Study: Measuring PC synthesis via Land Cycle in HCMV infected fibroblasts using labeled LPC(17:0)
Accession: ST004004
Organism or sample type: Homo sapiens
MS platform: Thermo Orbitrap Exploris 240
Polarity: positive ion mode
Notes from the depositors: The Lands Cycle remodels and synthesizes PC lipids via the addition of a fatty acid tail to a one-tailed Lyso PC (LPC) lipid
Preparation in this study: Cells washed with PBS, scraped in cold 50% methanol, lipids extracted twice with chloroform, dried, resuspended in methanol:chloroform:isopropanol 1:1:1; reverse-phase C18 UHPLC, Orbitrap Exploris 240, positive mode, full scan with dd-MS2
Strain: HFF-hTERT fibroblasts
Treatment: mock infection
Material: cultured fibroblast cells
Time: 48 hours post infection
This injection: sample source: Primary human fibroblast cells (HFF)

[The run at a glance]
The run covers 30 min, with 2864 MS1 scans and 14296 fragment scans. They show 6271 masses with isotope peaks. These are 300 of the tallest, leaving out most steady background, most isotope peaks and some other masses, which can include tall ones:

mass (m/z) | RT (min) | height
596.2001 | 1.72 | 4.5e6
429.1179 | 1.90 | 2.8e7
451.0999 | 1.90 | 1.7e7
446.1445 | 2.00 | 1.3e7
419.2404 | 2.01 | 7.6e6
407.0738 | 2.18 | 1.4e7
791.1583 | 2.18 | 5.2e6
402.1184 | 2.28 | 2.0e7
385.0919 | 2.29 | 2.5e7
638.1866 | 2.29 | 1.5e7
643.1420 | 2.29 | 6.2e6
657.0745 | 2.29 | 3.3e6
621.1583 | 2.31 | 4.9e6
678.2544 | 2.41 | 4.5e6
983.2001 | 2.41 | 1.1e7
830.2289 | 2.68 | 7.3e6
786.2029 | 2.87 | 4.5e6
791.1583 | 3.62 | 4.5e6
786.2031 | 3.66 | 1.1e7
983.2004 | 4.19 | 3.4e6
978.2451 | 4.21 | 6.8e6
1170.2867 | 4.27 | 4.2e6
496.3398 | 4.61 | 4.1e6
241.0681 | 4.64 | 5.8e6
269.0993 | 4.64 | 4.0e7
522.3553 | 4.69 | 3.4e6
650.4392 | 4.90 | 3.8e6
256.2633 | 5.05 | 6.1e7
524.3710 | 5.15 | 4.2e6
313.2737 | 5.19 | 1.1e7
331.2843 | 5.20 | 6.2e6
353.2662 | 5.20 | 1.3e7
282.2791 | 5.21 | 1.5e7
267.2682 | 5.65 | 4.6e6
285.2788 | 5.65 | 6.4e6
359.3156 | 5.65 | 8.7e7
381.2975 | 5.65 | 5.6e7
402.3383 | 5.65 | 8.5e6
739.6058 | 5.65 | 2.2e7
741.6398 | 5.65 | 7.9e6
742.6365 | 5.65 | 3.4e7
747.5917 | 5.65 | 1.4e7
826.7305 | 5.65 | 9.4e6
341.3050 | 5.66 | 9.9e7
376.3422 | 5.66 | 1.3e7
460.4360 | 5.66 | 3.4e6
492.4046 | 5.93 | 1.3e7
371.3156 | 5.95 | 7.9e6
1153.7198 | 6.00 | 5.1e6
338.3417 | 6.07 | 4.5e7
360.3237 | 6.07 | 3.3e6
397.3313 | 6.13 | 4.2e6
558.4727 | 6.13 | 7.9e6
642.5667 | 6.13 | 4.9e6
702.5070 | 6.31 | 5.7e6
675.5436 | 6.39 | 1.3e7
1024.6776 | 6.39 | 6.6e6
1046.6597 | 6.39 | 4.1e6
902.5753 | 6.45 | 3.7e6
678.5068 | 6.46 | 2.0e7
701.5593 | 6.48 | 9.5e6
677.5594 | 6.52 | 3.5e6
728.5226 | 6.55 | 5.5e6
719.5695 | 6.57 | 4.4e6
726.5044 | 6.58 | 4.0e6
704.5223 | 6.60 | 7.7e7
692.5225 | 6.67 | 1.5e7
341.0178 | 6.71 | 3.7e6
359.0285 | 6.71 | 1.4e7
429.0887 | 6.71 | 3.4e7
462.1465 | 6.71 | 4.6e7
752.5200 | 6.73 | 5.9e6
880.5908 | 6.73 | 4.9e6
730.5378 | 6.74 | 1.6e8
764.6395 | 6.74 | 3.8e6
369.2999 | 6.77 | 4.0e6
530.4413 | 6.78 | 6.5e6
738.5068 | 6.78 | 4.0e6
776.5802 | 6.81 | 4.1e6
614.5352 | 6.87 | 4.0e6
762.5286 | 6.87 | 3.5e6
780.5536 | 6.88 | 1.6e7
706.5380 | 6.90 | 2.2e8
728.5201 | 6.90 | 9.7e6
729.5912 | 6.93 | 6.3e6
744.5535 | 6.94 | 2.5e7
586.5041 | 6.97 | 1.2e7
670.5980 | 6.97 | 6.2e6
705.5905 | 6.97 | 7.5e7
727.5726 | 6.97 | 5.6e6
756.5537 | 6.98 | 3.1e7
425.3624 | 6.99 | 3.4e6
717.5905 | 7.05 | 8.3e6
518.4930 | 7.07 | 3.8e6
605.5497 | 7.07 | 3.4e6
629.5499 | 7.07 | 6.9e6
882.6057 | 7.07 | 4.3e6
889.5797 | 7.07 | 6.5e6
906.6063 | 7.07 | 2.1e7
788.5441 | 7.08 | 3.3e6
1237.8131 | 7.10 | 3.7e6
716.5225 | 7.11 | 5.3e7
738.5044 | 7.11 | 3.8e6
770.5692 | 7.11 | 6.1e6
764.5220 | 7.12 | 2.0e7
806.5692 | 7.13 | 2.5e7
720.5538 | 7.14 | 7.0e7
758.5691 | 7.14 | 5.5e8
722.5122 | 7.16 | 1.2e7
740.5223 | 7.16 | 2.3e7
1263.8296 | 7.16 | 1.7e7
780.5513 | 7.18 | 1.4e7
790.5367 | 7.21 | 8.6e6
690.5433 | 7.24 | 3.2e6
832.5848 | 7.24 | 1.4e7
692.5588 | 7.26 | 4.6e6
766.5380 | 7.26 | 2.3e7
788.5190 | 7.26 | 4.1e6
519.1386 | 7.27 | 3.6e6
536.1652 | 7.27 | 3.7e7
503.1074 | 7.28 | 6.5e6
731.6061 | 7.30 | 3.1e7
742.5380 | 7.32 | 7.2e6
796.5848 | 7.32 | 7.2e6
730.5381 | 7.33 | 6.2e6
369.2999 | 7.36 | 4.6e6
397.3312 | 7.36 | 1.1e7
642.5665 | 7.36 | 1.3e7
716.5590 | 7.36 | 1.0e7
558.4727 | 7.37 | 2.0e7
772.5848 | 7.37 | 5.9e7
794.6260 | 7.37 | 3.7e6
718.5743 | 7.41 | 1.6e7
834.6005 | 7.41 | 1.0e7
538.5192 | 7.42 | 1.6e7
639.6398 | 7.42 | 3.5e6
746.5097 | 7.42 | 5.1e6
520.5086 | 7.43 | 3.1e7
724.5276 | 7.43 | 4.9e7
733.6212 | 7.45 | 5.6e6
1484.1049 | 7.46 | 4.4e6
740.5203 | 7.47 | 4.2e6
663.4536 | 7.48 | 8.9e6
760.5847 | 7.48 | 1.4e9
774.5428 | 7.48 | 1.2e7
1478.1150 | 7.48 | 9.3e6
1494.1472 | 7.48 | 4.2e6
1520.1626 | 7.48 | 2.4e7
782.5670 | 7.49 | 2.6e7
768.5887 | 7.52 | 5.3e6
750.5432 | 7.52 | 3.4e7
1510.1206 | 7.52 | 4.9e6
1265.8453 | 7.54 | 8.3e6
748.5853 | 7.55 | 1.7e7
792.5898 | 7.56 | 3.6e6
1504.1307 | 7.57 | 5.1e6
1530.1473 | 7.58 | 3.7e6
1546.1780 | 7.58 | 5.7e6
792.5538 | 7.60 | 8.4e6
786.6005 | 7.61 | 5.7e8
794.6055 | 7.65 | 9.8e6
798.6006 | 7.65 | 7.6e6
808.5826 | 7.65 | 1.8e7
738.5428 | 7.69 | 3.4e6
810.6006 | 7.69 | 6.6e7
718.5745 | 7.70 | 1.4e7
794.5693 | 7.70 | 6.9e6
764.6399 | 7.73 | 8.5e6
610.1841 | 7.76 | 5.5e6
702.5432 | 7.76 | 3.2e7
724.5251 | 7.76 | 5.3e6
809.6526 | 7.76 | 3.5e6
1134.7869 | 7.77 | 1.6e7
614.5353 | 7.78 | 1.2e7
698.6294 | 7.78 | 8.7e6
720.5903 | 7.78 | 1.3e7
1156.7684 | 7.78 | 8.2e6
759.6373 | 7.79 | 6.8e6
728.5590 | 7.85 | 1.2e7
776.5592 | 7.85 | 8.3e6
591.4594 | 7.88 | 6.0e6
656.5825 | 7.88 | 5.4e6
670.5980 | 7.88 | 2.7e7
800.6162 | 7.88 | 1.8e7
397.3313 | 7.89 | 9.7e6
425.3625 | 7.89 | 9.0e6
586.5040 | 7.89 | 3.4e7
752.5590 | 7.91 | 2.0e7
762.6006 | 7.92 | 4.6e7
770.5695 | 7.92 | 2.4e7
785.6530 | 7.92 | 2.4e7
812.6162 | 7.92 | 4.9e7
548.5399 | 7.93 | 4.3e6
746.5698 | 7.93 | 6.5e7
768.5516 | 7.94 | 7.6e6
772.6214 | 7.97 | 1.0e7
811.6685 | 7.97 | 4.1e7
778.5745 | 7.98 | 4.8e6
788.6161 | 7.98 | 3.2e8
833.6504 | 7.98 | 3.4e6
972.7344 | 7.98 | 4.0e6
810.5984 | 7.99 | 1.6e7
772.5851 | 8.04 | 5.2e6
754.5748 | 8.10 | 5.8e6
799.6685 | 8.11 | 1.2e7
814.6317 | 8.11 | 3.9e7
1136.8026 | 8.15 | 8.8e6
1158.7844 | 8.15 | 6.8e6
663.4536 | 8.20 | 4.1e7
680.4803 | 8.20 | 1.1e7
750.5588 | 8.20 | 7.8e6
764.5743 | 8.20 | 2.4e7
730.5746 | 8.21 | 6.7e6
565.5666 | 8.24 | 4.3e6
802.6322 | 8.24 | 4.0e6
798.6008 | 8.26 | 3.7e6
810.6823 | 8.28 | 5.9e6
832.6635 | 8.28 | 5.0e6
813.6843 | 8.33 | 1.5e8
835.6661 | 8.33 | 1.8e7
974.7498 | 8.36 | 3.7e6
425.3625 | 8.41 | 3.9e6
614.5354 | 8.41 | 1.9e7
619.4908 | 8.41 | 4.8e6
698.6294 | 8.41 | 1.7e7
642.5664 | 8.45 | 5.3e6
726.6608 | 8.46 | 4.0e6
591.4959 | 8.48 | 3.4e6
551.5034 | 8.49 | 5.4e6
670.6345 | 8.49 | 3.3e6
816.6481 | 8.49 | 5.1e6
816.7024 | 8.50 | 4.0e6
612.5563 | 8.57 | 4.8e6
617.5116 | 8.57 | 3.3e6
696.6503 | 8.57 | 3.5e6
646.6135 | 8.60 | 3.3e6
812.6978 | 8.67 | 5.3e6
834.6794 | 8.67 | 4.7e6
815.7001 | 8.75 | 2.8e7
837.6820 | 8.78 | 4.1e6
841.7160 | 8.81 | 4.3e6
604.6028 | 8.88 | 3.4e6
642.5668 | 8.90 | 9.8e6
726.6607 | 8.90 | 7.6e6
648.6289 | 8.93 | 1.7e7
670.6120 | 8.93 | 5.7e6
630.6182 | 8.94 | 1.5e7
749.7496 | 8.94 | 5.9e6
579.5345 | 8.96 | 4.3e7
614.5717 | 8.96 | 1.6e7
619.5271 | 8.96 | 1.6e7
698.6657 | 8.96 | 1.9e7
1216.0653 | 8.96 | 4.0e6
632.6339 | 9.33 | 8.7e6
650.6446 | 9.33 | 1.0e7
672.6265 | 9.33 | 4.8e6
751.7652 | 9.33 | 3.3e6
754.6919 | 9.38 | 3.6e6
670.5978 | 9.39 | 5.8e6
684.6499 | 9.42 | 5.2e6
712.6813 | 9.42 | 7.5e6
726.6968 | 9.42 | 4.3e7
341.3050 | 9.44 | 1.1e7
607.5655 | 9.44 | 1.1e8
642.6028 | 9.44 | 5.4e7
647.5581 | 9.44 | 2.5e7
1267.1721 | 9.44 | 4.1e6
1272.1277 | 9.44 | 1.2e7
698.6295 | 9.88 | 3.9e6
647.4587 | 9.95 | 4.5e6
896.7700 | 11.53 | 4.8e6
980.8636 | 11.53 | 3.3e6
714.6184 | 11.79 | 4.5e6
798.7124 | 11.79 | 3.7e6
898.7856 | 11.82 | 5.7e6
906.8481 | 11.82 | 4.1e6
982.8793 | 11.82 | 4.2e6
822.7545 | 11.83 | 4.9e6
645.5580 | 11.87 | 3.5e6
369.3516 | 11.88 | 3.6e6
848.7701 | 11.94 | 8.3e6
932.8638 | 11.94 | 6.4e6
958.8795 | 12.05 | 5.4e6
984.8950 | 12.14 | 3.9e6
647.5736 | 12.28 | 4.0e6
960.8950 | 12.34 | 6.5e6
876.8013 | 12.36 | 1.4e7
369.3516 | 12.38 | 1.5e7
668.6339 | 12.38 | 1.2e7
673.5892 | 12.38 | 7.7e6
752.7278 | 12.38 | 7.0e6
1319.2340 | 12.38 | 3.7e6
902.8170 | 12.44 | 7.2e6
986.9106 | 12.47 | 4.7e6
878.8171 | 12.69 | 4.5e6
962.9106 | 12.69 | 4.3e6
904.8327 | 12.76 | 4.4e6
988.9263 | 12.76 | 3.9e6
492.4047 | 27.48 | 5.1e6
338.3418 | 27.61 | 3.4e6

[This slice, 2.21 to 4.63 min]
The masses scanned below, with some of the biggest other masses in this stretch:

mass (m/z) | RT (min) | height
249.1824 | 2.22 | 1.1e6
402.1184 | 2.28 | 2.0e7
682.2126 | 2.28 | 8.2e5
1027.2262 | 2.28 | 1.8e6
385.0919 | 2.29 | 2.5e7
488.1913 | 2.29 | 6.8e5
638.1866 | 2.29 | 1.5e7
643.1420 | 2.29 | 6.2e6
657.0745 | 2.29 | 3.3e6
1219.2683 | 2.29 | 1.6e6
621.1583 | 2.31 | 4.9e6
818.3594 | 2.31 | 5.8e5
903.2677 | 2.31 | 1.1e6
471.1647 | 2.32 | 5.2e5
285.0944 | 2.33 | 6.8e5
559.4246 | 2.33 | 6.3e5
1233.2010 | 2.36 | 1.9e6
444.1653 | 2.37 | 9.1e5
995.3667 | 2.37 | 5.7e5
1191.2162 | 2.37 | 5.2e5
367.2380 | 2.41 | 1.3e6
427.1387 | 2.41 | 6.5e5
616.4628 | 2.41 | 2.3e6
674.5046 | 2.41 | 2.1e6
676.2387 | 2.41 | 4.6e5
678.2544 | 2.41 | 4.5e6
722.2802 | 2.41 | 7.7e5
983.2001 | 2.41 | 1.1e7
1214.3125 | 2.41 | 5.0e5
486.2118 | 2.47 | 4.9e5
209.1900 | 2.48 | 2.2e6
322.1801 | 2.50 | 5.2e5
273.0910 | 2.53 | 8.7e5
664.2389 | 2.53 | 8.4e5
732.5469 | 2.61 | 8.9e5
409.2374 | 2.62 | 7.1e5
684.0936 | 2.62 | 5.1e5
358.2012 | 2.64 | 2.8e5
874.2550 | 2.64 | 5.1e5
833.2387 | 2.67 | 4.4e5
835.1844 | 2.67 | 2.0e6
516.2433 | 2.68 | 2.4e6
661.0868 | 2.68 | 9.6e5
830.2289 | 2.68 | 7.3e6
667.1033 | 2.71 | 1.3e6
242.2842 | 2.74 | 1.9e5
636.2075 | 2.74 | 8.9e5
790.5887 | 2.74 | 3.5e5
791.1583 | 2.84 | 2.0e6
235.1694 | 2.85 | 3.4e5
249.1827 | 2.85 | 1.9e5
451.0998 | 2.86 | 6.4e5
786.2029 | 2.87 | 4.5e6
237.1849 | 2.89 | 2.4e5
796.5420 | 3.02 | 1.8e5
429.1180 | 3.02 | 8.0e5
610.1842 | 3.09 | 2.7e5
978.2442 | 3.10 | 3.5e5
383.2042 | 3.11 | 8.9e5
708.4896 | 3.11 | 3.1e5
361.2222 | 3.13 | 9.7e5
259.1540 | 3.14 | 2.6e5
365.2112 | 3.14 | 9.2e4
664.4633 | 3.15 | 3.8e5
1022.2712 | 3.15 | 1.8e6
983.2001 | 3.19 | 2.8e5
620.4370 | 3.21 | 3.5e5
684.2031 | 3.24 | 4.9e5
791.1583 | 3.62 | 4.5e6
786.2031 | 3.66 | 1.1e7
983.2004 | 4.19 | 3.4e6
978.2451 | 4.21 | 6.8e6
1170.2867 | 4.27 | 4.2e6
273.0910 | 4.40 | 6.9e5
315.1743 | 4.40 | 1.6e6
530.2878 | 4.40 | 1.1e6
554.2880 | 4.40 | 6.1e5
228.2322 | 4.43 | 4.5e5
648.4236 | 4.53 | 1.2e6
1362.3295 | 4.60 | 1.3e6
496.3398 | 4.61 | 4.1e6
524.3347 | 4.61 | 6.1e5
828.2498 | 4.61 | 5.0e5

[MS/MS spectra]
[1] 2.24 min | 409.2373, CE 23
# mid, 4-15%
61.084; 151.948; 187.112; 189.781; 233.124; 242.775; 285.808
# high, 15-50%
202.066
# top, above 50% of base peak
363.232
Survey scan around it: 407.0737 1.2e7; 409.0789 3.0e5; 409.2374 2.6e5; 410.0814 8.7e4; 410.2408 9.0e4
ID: Tentatively CC(C)Cc1ccc(C2(C(=O)O)CCC(C(=O)O)c3ccc(CC(C)C)cc32)cc1 (C26H32O4, [M+H]+). (p = 0.57) The spectrum may be mixed.
Annotated peaks: m/z 187.112 C13H15O+; m/z 363.232 C25H31O2+ (loss of CH2O2)
Ranked candidates for C26H32O4 [M+H]+: CC(C)Cc1ccc(C2(C(=O)O)CCC(C(=O)O)c3ccc(CC(C)C)cc32)cc1, p=0.57; other, p=0.43

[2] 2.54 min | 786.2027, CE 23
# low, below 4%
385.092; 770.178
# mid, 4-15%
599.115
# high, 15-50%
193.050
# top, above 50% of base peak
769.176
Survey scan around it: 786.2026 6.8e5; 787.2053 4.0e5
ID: [M+NH4]+ of C40H32O16, probably O=C1OCCOC(=O)c2ccc(cc2)C(=O)OCCOC(=O)c2ccc(cc2)C(=O)OCCOC(=O)c2ccc(cc2)C(=O)OCCOC(=O)c2ccc1cc2. (p = 0.72).
Annotated peaks: m/z 193.050 C10H9O4+; m/z 769.176 C40H33O16+ (loss of NH3)
Ranked candidates for C40H32O16 [M+NH4]+: O=C1OCCOC(=O)c2ccc(cc2)C(=O)OCCOC(=O)c2ccc(cc2)C(=O)OCCOC(=O)c2ccc(cc2)C(=O)OCCOC(=O)c2ccc1cc2, p=0.72; other, p=0.28

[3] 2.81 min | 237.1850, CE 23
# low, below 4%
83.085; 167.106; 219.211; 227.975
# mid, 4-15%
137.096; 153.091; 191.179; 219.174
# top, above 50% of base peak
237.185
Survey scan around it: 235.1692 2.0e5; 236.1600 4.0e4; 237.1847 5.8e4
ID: Ion formula C15H25O2+; adduct and structure open. (p = 1.00).
Annotated peaks: m/z 83.085 C6H11+; m/z 137.096 C9H13O+; m/z 153.091 C9H13O2+ (loss of C6H12); m/z 167.106 C10H15O2+ (loss of C5H10); m/z 191.179 C14H23+ (loss of CH2O2); m/z 219.174 C15H23O+ (loss of H2O); m/z 237.185 C15H25O2+ (precursor)

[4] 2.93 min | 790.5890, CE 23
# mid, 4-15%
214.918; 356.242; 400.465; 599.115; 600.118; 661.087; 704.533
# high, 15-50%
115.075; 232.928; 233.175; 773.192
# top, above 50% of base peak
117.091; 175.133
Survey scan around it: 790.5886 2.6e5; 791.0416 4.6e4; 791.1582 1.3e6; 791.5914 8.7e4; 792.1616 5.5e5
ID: Tentatively CC(O)COC(C)COC(C)COC(C)COC(C)COC(C)COC(C)COC(C)COC(C)COC(C)COC(C)COC(C)COC(C)CO (C39H80O14, [M+NH4]+). (p = 0.68) Likely class: Organooxygen compounds. The spectrum may be mixed.
Annotated peaks: m/z 115.075 C6H11O2+; m/z 117.091 C6H13O2+; m/z 175.133 C9H19O3+; m/z 233.175 C12H25O4+; m/z 356.242 C19H34NO5+
Ranked candidates for C39H80O14 [M+NH4]+: CC(O)COC(C)COC(C)COC(C)COC(C)COC(C)COC(C)COC(C)COC(C)COC(C)COC(C)COC(C)COC(C)CO, p=0.68; other, p=0.32

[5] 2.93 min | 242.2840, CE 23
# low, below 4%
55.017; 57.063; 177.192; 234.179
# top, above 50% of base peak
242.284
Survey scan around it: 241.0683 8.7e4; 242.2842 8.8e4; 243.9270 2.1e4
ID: Ion formula probably C16H36N+.

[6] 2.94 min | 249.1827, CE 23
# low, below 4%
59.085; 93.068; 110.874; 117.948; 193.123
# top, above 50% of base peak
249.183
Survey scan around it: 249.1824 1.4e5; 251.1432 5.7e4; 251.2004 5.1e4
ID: Ion formula probably C14H26NaO2+.

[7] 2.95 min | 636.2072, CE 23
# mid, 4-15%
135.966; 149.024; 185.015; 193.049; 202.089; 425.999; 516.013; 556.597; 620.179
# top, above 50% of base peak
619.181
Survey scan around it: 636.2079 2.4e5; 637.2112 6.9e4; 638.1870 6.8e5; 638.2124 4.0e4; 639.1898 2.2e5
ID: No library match. No formula scored well. Neutral losses: NH3 to 619.181.

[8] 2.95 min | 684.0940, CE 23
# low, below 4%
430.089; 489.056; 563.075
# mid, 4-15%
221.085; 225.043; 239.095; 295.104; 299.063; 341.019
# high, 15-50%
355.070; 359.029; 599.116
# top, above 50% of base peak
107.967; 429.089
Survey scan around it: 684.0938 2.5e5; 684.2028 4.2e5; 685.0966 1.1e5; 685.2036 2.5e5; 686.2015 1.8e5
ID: Likely siloxane background ion. (p = 0.95) The spectrum may be mixed.

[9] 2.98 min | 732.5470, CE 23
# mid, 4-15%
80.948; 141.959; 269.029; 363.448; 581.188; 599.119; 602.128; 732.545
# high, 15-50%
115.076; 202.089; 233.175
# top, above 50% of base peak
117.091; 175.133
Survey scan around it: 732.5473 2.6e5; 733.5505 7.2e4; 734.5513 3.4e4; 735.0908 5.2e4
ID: Tentatively PPG (12), CC(O)COC(C)COC(C)COC(C)COC(C)COC(C)COC(C)COC(C)COC(C)COC(C)COC(C)COC(C)CO (C36H74O13, [M+NH4]+). (p = 0.66). Likely class: Organooxygen compounds.
Annotated peaks: m/z 115.076 C6H11O2+; m/z 117.091 C6H13O2+; m/z 175.133 C9H19O3+; m/z 233.175 C12H25O4+; m/z 732.545 C36H78NO13+ (precursor)
Ranked candidates for C36H74O13 [M+NH4]+: PPG (12), CC(O)COC(C)COC(C)COC(C)COC(C)COC(C)COC(C)COC(C)COC(C)COC(C)COC(C)COC(C)CO, p=0.66; other, p=0.34

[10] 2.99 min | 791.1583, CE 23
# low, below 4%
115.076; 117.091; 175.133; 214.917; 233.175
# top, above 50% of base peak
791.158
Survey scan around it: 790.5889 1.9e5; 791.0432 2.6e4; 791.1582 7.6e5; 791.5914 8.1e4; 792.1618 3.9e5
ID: This mass peaks at the same time as that of scan 2, and the two masses fit one molecule, C40H32O16, as [M+NH4]+ there and [M+Na]+ here. Without that clue: Tentatively O=C1OCCOC(=O)c2ccc(cc2)C(=O)OCCOC(=O)c2ccc1cc2 (C20H16O8, [2M+Na]+). Another ion of the same compound would help confirm this. (p = 0.53).
Annotated peaks: m/z 115.076 C6H11O2+; m/z 117.091 C6H13O2+; m/z 791.158 C40H32NaO16+ (precursor)

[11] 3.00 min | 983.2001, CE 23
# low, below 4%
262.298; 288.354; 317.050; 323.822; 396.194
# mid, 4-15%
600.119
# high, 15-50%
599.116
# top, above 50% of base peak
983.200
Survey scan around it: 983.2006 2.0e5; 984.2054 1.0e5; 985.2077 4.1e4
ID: [M+Na]+ of C50H40O20, probably O=C1OCCOC(=O)c2ccc(cc2)C(=O)OCCOC(=O)c2ccc(cc2)C(=O)OCCOC(=O)c2ccc(cc2)C(=O)OCCOC(=O)c2ccc(cc2)C(=O)OCCOC(=O)c2ccc1cc2. Another ion of the same compound would help confirm this. (p = 0.75).
Annotated peaks: m/z 317.050 C12H13O10+; m/z 599.116 C30H24NaO12+; m/z 983.200 C50H40NaO20+ (precursor)

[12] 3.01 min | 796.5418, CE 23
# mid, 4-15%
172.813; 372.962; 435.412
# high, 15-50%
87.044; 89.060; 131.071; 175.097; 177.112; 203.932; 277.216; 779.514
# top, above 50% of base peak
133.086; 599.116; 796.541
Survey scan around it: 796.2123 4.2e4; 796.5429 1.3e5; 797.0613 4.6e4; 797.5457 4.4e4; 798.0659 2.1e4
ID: Ion formula C40H78NO14+; adduct and structure open. (p = 0.90).
Annotated peaks: m/z 87.044 C4H7O2+; m/z 89.060 C4H9O2+; m/z 131.071 C6H11O3+; m/z 133.086 C6H13O3+; m/z 175.097 C8H15O4+; m/z 177.112 C8H17O4+; m/z 277.216 C18H29O2+; m/z 779.514 C40H75O14+ (loss of NH3); m/z 796.541 C40H78NO14+ (precursor)

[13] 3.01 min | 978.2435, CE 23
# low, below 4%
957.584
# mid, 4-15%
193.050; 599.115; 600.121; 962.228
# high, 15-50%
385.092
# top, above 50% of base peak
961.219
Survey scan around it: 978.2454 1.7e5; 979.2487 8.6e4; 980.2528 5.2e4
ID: [M+NH4]+ of C50H40O20, probably O=C1OCCOC(=O)c2ccc(cc2)C(=O)OCCOC(=O)c2ccc(cc2)C(=O)OCCOC(=O)c2ccc(cc2)C(=O)OCCOC(=O)c2ccc(cc2)C(=O)OCCOC(=O)c2ccc1cc2. (p = 0.79).
Annotated peaks: m/z 193.050 C10H9O4+; m/z 385.092 C20H17O8+; m/z 961.219 C50H41O20+ (loss of NH3)
Ranked candidates for C50H40O20 [M+NH4]+: O=C1OCCOC(=O)c2ccc(cc2)C(=O)OCCOC(=O)c2ccc(cc2)C(=O)OCCOC(=O)c2ccc(cc2)C(=O)OCCOC(=O)c2ccc(cc2)C(=O)OCCOC(=O)c2ccc1cc2, p=0.79; other, p=0.21

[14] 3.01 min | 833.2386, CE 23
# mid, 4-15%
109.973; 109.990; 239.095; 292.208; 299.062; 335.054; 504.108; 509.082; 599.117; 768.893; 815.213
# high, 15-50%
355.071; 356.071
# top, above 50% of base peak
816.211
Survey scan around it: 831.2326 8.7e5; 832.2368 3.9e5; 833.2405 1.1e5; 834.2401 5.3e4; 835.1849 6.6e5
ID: Likely siloxane background ion. This scan alone may not settle the call. (p = 0.93)

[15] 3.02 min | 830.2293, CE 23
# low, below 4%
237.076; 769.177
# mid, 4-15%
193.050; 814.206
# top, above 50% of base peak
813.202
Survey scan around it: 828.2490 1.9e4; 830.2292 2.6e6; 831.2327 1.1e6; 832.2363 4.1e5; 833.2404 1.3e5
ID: Tentatively O=C1OCCOCCOC(=O)c2ccc(cc2)C(=O)OCCOC(=O)c2ccc(cc2)C(=O)OCCOC(=O)c2ccc(cc2)C(=O)OCCOC(=O)c2ccc1cc2 (C42H36O17, [M+NH4]+). (p = 0.54).
Annotated peaks: m/z 193.050 C10H9O4+; m/z 813.202 C42H37O17+ (loss of NH3)
Ranked candidates for C42H36O17 [M+NH4]+: O=C1OCCOCCOC(=O)c2ccc(cc2)C(=O)OCCOC(=O)c2ccc(cc2)C(=O)OCCOC(=O)c2ccc(cc2)C(=O)OCCOC(=O)c2ccc1cc2, p=0.54; other, p=0.46

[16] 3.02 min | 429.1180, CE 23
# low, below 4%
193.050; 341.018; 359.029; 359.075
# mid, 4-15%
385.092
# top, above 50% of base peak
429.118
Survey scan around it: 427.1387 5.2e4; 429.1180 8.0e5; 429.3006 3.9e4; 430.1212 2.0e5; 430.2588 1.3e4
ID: Likely siloxane background ion. This scan alone may not settle the call. (p = 0.93)

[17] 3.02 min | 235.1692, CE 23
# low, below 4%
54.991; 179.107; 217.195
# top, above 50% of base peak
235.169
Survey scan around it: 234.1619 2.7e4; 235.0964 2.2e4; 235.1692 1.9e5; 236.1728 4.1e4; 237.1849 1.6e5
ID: Ion formula C15H23O2+; adduct and structure open.

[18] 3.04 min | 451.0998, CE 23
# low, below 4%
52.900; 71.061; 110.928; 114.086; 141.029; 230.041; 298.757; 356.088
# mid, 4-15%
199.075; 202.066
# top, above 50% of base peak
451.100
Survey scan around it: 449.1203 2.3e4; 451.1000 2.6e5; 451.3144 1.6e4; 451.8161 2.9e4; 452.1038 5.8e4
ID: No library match. No formula scored well.

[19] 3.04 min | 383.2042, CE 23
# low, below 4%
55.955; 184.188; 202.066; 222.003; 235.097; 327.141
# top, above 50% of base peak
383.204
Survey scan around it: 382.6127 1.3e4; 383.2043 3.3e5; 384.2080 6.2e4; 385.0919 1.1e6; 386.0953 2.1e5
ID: Ion formula C18H32NaO7+; adduct and structure open. This scan alone may not settle the call.

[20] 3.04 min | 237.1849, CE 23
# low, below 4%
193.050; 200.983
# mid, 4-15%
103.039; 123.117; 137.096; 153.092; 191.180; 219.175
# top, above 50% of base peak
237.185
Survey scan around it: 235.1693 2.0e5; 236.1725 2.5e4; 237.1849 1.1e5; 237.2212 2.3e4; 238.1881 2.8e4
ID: C15H25O2+; most likely C15H24O2 as [M+H]+. No structure assigned. (p = 0.83).
Annotated peaks: m/z 123.117 C9H15+; m/z 137.096 C9H13O+; m/z 153.092 C9H13O2+ (loss of C6H12); m/z 191.180 C14H23+ (loss of CH2O2); m/z 219.175 C15H23O+ (loss of H2O); m/z 237.185 C15H25O2+ (precursor)

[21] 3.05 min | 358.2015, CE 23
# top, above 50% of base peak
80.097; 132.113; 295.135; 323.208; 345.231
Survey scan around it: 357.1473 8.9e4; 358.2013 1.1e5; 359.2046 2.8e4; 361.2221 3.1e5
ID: Ion formula probably C21H28NO4+. This scan alone may not settle the call.

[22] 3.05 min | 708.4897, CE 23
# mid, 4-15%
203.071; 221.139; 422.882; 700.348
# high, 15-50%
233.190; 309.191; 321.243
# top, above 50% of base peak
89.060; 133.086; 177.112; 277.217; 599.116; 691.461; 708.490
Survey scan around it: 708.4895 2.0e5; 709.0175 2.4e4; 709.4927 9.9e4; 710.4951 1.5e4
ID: [M+NH4]+ of C36H66O12; a weak lead is Octoxynol-11, CC(C)(C)CC(C)(C)c1ccc(OCCOCCOCCOCCOCCOCCOCCOCCOCCOCCOCCO)cc1 or something close to it. (p = 0.51).
Annotated peaks: m/z 89.060 C4H9O2+; m/z 133.086 C6H13O3+; m/z 177.112 C8H17O4+; m/z 203.071 C12H11O3+; m/z 221.139 C10H21O5+; m/z 233.190 C16H25O+; m/z 277.217 C18H29O2+; m/z 309.191 C14H29O7+; m/z 691.461 C36H67O12+ (loss of NH3); m/z 708.490 C36H70NO12+ (precursor)
Ranked candidates for C36H66O12 [M+NH4]+: Octoxynol-11, CC(C)(C)CC(C)(C)c1ccc(OCCOCCOCCOCCOCCOCCOCCOCCOCCOCCOCCO)cc1, p=0.43; CCCCCCCCc1ccc(OCCOCCOCCOCCOCCOCCOCCOCCOCCOCCOCCO)cc1, p=0.29; other, p=0.28

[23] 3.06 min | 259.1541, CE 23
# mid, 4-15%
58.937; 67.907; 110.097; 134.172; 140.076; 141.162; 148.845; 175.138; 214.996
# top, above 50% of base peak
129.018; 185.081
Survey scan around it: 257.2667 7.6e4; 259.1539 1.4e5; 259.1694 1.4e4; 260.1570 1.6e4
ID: C13H23O5+; most likely C13H22O5 as [M+H]+. No structure assigned. This scan alone may not settle the call. (p = 0.86).
Annotated peaks: m/z 129.018 C5H5O4+; m/z 185.081 C9H13O4+ (loss of C4H10O)
Ranked candidates for C13H22O5 [M+H]+: dibutyl 3-oxopentanedioate, CCCCOC(=O)CC(=O)CC(=O)OCCCC, p=0.07; dibutyl 2-acetylpropanedioate, CCCCOC(=O)C(C(C)=O)C(=O)OCCCC, p=0.04; other, p=0.89

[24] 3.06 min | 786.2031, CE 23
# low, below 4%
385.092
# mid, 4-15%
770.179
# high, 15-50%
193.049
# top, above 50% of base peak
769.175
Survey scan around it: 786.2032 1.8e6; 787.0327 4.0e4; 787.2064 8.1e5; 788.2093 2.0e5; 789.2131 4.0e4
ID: [M+NH4]+ of C40H32O16, probably O=C1OCCOC(=O)c2ccc(cc2)C(=O)OCCOC(=O)c2ccc(cc2)C(=O)OCCOC(=O)c2ccc(cc2)C(=O)OCCOC(=O)c2ccc1cc2. (p = 0.72).
Annotated peaks: m/z 193.049 C10H9O4+; m/z 769.175 C40H33O16+ (loss of NH3)
Ranked candidates for C40H32O16 [M+NH4]+: O=C1OCCOC(=O)c2ccc(cc2)C(=O)OCCOC(=O)c2ccc(cc2)C(=O)OCCOC(=O)c2ccc(cc2)C(=O)OCCOC(=O)c2ccc1cc2, p=0.72; other, p=0.28

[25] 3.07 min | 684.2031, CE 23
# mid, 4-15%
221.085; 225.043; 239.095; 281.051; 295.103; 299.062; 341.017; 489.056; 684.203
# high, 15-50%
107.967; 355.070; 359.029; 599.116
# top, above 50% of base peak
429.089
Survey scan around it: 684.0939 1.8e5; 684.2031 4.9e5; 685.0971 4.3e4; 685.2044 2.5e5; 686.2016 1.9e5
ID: Likely siloxane background ion. (p = 0.95)

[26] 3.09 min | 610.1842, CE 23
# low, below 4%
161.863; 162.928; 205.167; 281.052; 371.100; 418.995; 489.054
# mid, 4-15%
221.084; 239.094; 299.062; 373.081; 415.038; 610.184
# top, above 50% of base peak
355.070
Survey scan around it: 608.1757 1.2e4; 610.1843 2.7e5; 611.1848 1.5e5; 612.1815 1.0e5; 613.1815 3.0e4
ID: Likely siloxane background ion. (p = 0.95)

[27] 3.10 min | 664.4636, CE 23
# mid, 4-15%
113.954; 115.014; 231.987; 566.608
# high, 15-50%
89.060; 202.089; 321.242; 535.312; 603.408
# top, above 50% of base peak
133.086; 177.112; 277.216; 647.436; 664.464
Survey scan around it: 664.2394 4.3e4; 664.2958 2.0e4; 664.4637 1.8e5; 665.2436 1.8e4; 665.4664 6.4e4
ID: Tentatively Oxtoxynol-10, CC(C)(C)CC(C)(C)c1ccc(OCCOCCOCCOCCOCCOCCOCCOCCOCCOCCO)cc1 (C34H62O11, [M+NH4]+). (p = 0.57). Likely class: Benzene and substituted derivatives.
Annotated peaks: m/z 89.060 C4H9O2+; m/z 133.086 C6H13O3+; m/z 177.112 C8H17O4+; m/z 277.216 C18H29O2+; m/z 321.242 C20H33O3+; m/z 535.312 C26H47O11+; m/z 647.436 C34H63O11+ (loss of NH3); m/z 664.464 C34H66NO11+ (precursor)
Ranked candidates for C34H62O11 [M+NH4]+: Oxtoxynol-10, CC(C)(C)CC(C)(C)c1ccc(OCCOCCOCCOCCOCCOCCOCCOCCOCCOCCO)cc1, p=0.57; CCCCCCCCc1ccc(OCCOCCOCCOCCOCCOCCOCCOCCOCCOCCO)cc1, p=0.06; CCCCCC(C)(C)c1ccc(OCCOCCOCCOCCOCCOCCOCCOCCOCCOCCO)cc1, p=0.04; CC(C)(C)c1ccc(OCCOCCOCCOCCOCCOCCOCCOCCOCCOCCO)c(C(C)(C)C)c1, p=0.03; other, p=0.30

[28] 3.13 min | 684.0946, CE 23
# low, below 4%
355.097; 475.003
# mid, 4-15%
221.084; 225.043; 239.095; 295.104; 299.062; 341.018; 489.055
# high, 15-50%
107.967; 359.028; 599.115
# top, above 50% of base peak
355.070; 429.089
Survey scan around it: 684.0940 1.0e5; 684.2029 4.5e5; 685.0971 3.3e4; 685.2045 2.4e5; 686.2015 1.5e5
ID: Likely siloxane background ion. (p = 0.95) The spectrum may be mixed.

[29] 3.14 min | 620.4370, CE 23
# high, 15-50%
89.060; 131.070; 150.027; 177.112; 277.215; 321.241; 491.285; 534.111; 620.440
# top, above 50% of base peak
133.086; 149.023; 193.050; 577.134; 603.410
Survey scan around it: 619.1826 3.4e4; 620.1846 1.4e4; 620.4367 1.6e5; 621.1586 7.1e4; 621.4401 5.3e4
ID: C32H62NO10+; most likely C32H58O10 as [M+NH4]+. No structure assigned. (p = 0.96). Likely class: Benzene and substituted derivatives.
Annotated peaks: m/z 89.060 C4H9O2+; m/z 131.070 C6H11O3+; m/z 133.086 C6H13O3+; m/z 149.023 C8H5O3+; m/z 177.112 C8H17O4+; m/z 193.050 C10H9O4+; m/z 277.215 C18H29O2+; m/z 321.241 C20H33O3+; m/z 491.285 C24H43O10+; m/z 603.410 C32H59O10+ (loss of NH3); m/z 620.440 C32H62NO10+ (precursor)
Ranked candidates for C32H58O10 [M+NH4]+: Igepal CA, CC(C)(C)CC(C)(C)c1ccc(OCCOCCOCCOCCOCCOCCOCCOCCOCCO)cc1, p=0.49; CCCCCCCCc1ccc(OCCOCCOCCOCCOCCOCCOCCOCCOCCO)cc1, p=0.13; other, p=0.38

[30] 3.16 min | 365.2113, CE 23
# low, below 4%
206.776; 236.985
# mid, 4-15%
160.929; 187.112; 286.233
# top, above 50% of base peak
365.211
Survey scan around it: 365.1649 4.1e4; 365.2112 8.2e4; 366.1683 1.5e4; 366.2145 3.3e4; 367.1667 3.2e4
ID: Ion formula probably C24H29O3+.

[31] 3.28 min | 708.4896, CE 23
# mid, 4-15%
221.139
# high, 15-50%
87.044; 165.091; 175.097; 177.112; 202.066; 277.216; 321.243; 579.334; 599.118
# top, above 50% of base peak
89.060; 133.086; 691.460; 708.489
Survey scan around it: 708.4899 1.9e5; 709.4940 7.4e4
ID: Ion formula C36H70NO12+; adduct and structure open. (p = 0.98).
Annotated peaks: m/z 87.044 C4H7O2+; m/z 89.060 C4H9O2+; m/z 133.086 C6H13O3+; m/z 165.091 C10H13O2+; m/z 175.097 C8H15O4+; m/z 177.112 C8H17O4+; m/z 202.066 C15H8N+; m/z 221.139 C10H21O5+; m/z 277.216 C18H29O2+; m/z 321.243 C20H33O3+; m/z 708.489 C36H70NO12+ (precursor)

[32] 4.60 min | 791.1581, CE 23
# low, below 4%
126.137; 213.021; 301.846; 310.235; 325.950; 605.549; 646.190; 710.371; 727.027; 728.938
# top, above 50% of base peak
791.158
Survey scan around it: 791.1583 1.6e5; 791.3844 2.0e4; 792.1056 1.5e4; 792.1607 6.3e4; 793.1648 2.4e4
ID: This mass peaks at the same time as that of scan 24, and together they fit one molecule, C40H32O16, as [M+NH4]+ there and [M+Na]+ here. So this ion is probably C40H32NaO16+.

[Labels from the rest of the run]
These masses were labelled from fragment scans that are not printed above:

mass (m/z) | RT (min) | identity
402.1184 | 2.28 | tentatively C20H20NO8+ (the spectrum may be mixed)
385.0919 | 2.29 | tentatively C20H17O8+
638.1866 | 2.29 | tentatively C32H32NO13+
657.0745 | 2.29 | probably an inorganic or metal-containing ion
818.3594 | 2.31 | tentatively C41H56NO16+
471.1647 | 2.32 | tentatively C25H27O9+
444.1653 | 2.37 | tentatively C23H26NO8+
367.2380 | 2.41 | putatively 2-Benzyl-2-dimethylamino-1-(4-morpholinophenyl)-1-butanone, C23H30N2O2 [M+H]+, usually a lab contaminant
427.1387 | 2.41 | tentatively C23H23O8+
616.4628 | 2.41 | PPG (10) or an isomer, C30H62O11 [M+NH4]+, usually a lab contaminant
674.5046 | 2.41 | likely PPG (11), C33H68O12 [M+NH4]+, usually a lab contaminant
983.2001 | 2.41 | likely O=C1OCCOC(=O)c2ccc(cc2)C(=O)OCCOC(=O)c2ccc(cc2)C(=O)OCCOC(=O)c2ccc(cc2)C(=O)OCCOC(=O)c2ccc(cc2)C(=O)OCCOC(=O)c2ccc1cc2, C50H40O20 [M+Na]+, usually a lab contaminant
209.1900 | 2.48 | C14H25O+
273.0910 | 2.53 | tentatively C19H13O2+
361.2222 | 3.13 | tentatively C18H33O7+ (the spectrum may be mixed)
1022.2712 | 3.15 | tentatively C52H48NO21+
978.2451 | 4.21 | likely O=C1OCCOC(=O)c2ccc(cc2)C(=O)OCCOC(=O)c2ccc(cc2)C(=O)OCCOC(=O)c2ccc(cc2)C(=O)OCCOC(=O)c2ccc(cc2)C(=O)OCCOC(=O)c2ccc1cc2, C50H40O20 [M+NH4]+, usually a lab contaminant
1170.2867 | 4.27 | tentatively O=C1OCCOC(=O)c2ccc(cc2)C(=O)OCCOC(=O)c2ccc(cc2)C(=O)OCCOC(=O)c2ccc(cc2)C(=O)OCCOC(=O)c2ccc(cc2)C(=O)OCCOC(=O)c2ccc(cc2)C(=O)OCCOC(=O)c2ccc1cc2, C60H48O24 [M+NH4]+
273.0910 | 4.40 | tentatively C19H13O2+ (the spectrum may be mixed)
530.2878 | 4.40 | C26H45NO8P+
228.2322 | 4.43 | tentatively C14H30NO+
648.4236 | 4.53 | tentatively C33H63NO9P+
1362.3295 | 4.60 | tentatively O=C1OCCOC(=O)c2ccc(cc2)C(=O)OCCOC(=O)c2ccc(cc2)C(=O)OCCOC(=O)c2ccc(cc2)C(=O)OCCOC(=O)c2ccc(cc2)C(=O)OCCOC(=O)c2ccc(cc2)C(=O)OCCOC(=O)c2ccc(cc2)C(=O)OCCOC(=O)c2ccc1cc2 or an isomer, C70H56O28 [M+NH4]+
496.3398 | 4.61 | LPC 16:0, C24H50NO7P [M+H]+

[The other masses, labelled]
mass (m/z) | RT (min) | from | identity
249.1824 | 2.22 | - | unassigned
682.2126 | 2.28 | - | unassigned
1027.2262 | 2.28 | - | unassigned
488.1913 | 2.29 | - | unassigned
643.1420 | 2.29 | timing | probably [M+Na]+ of the molecule that gives 638.1866 (tentatively C32H28O13)
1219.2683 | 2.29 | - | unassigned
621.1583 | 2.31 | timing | probably [M+H]+ of the molecule that gives 638.1866 (tentatively C32H28O13)
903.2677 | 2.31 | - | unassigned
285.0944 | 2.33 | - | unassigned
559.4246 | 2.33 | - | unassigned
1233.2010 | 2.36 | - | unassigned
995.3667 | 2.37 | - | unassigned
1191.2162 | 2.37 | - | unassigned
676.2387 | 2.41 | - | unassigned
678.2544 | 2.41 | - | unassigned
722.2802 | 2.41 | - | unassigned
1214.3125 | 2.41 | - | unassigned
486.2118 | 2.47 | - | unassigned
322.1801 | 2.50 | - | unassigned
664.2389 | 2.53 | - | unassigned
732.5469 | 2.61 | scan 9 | tentatively PPG (12), C36H74O13 [M+NH4]+, usually a lab contaminant
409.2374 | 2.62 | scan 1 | tentatively CC(C)Cc1ccc(C2(C(=O)O)CCC(C(=O)O)c3ccc(CC(C)C)cc32)cc1, C26H32O4 [M+H]+ (the spectrum may be mixed)
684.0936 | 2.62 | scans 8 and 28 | probably a siloxane background ion
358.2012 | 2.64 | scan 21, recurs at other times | tentatively C21H28NO4+ (perhaps background, or a peak's tail)
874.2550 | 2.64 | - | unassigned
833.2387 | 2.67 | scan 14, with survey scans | probably an isotope peak of 830.2289
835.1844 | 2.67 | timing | probably [M+Na]+ of the molecule that gives 830.2289 (C42H36O17), usually a lab contaminant
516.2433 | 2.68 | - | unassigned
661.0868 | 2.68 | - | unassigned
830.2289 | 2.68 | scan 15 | tentatively O=C1OCCOCCOC(=O)c2ccc(cc2)C(=O)OCCOC(=O)c2ccc(cc2)C(=O)OCCOC(=O)c2ccc(cc2)C(=O)OCCOC(=O)c2ccc1cc2, C42H36O17 [M+NH4]+, usually a lab contaminant
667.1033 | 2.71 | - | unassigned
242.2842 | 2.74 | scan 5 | tentatively C16H36N+
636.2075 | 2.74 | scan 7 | unassigned
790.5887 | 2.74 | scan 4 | tentatively CC(O)COC(C)COC(C)COC(C)COC(C)COC(C)COC(C)COC(C)COC(C)COC(C)COC(C)COC(C)COC(C)CO, C39H80O14 [M+NH4]+ (the spectrum may be mixed), usually a lab contaminant
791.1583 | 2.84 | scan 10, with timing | tentatively O=C1OCCOC(=O)c2ccc(cc2)C(=O)OCCOC(=O)c2ccc1cc2, C20H16O8 [2M+Na]+, usually a lab contaminant, though it may just be [M+Na]+ of the molecule that gives 786.2029 (C40H32O16), usually a lab contaminant
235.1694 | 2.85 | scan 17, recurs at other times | probably C15H23O2+ (perhaps background, or a peak's tail)
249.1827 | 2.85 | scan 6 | tentatively C14H26NaO2+
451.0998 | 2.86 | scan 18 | unassigned
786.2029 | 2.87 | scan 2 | likely O=C1OCCOC(=O)c2ccc(cc2)C(=O)OCCOC(=O)c2ccc(cc2)C(=O)OCCOC(=O)c2ccc(cc2)C(=O)OCCOC(=O)c2ccc1cc2, C40H32O16 [M+NH4]+, usually a lab contaminant
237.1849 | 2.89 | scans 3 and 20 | probably C15H24O2 [M+H]+
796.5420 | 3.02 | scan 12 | C40H78NO14+
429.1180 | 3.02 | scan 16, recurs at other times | probably a siloxane background ion (perhaps background, or a peak's tail)
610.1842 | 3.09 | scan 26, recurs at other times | probably a siloxane background ion (perhaps background, or a peak's tail)
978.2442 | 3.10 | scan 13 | likely O=C1OCCOC(=O)c2ccc(cc2)C(=O)OCCOC(=O)c2ccc(cc2)C(=O)OCCOC(=O)c2ccc(cc2)C(=O)OCCOC(=O)c2ccc(cc2)C(=O)OCCOC(=O)c2ccc1cc2, C50H40O20 [M+NH4]+, usually a lab contaminant
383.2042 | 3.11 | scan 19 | probably C18H32NaO7+
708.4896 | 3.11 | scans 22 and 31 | tentatively Octoxynol-11 or an isomer, C36H66O12 [M+NH4]+, usually a lab contaminant
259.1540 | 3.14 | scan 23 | probably C13H22O5 [M+H]+
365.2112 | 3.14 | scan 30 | tentatively C24H29O3+
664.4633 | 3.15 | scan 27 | tentatively Oxtoxynol-10, C34H62O11 [M+NH4]+, usually a lab contaminant
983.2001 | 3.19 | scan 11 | likely O=C1OCCOC(=O)c2ccc(cc2)C(=O)OCCOC(=O)c2ccc(cc2)C(=O)OCCOC(=O)c2ccc(cc2)C(=O)OCCOC(=O)c2ccc(cc2)C(=O)OCCOC(=O)c2ccc1cc2, C50H40O20 [M+Na]+, usually a lab contaminant
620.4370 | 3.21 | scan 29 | probably C32H58O10 [M+NH4]+
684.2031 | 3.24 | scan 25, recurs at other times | probably a siloxane background ion (perhaps background, or a peak's tail)
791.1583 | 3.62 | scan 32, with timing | probably [M+Na]+ of the molecule that gives 786.2031 (C40H32O16), usually a lab contaminant
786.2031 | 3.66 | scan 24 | likely O=C1OCCOC(=O)c2ccc(cc2)C(=O)OCCOC(=O)c2ccc(cc2)C(=O)OCCOC(=O)c2ccc(cc2)C(=O)OCCOC(=O)c2ccc1cc2, C40H32O16 [M+NH4]+, usually a lab contaminant
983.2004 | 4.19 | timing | probably [M+Na]+ of the molecule that gives 978.2451 (C50H40O20), usually a lab contaminant
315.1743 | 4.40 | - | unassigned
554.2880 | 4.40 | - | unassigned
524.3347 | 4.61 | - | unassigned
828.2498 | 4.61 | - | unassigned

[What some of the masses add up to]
- At 2.29 min, 3 masses probably come from one molecule, C32H28O13: 638.1866 [M+NH4]+, 621.1583 [M+H]+ and 643.1420 [M+Na]+.
- At 2.68 min, 2 masses probably come from one molecule, tentatively O=C1OCCOCCOC(=O)c2ccc(cc2)C(=O)OCCOC(=O)c2ccc(cc2)C(=O)OCCOC(=O)c2ccc(cc2)C(=O)OCCOC(=O)c2ccc1cc2 (C42H36O17), usually a lab contaminant: 830.2289 [M+NH4]+ and 835.1844 [M+Na]+.
- At 3.66 min, 2 masses probably come from one molecule, likely O=C1OCCOC(=O)c2ccc(cc2)C(=O)OCCOC(=O)c2ccc(cc2)C(=O)OCCOC(=O)c2ccc(cc2)C(=O)OCCOC(=O)c2ccc1cc2 (C40H32O16), usually a lab contaminant: 786.2031 [M+NH4]+ and 791.1583 [M+Na]+.
- At 4.21 min, 2 masses probably come from one molecule, likely O=C1OCCOC(=O)c2ccc(cc2)C(=O)OCCOC(=O)c2ccc(cc2)C(=O)OCCOC(=O)c2ccc(cc2)C(=O)OCCOC(=O)c2ccc(cc2)C(=O)OCCOC(=O)c2ccc1cc2 (C50H40O20), usually a lab contaminant: 978.2451 [M+NH4]+ and 983.2004 [M+Na]+.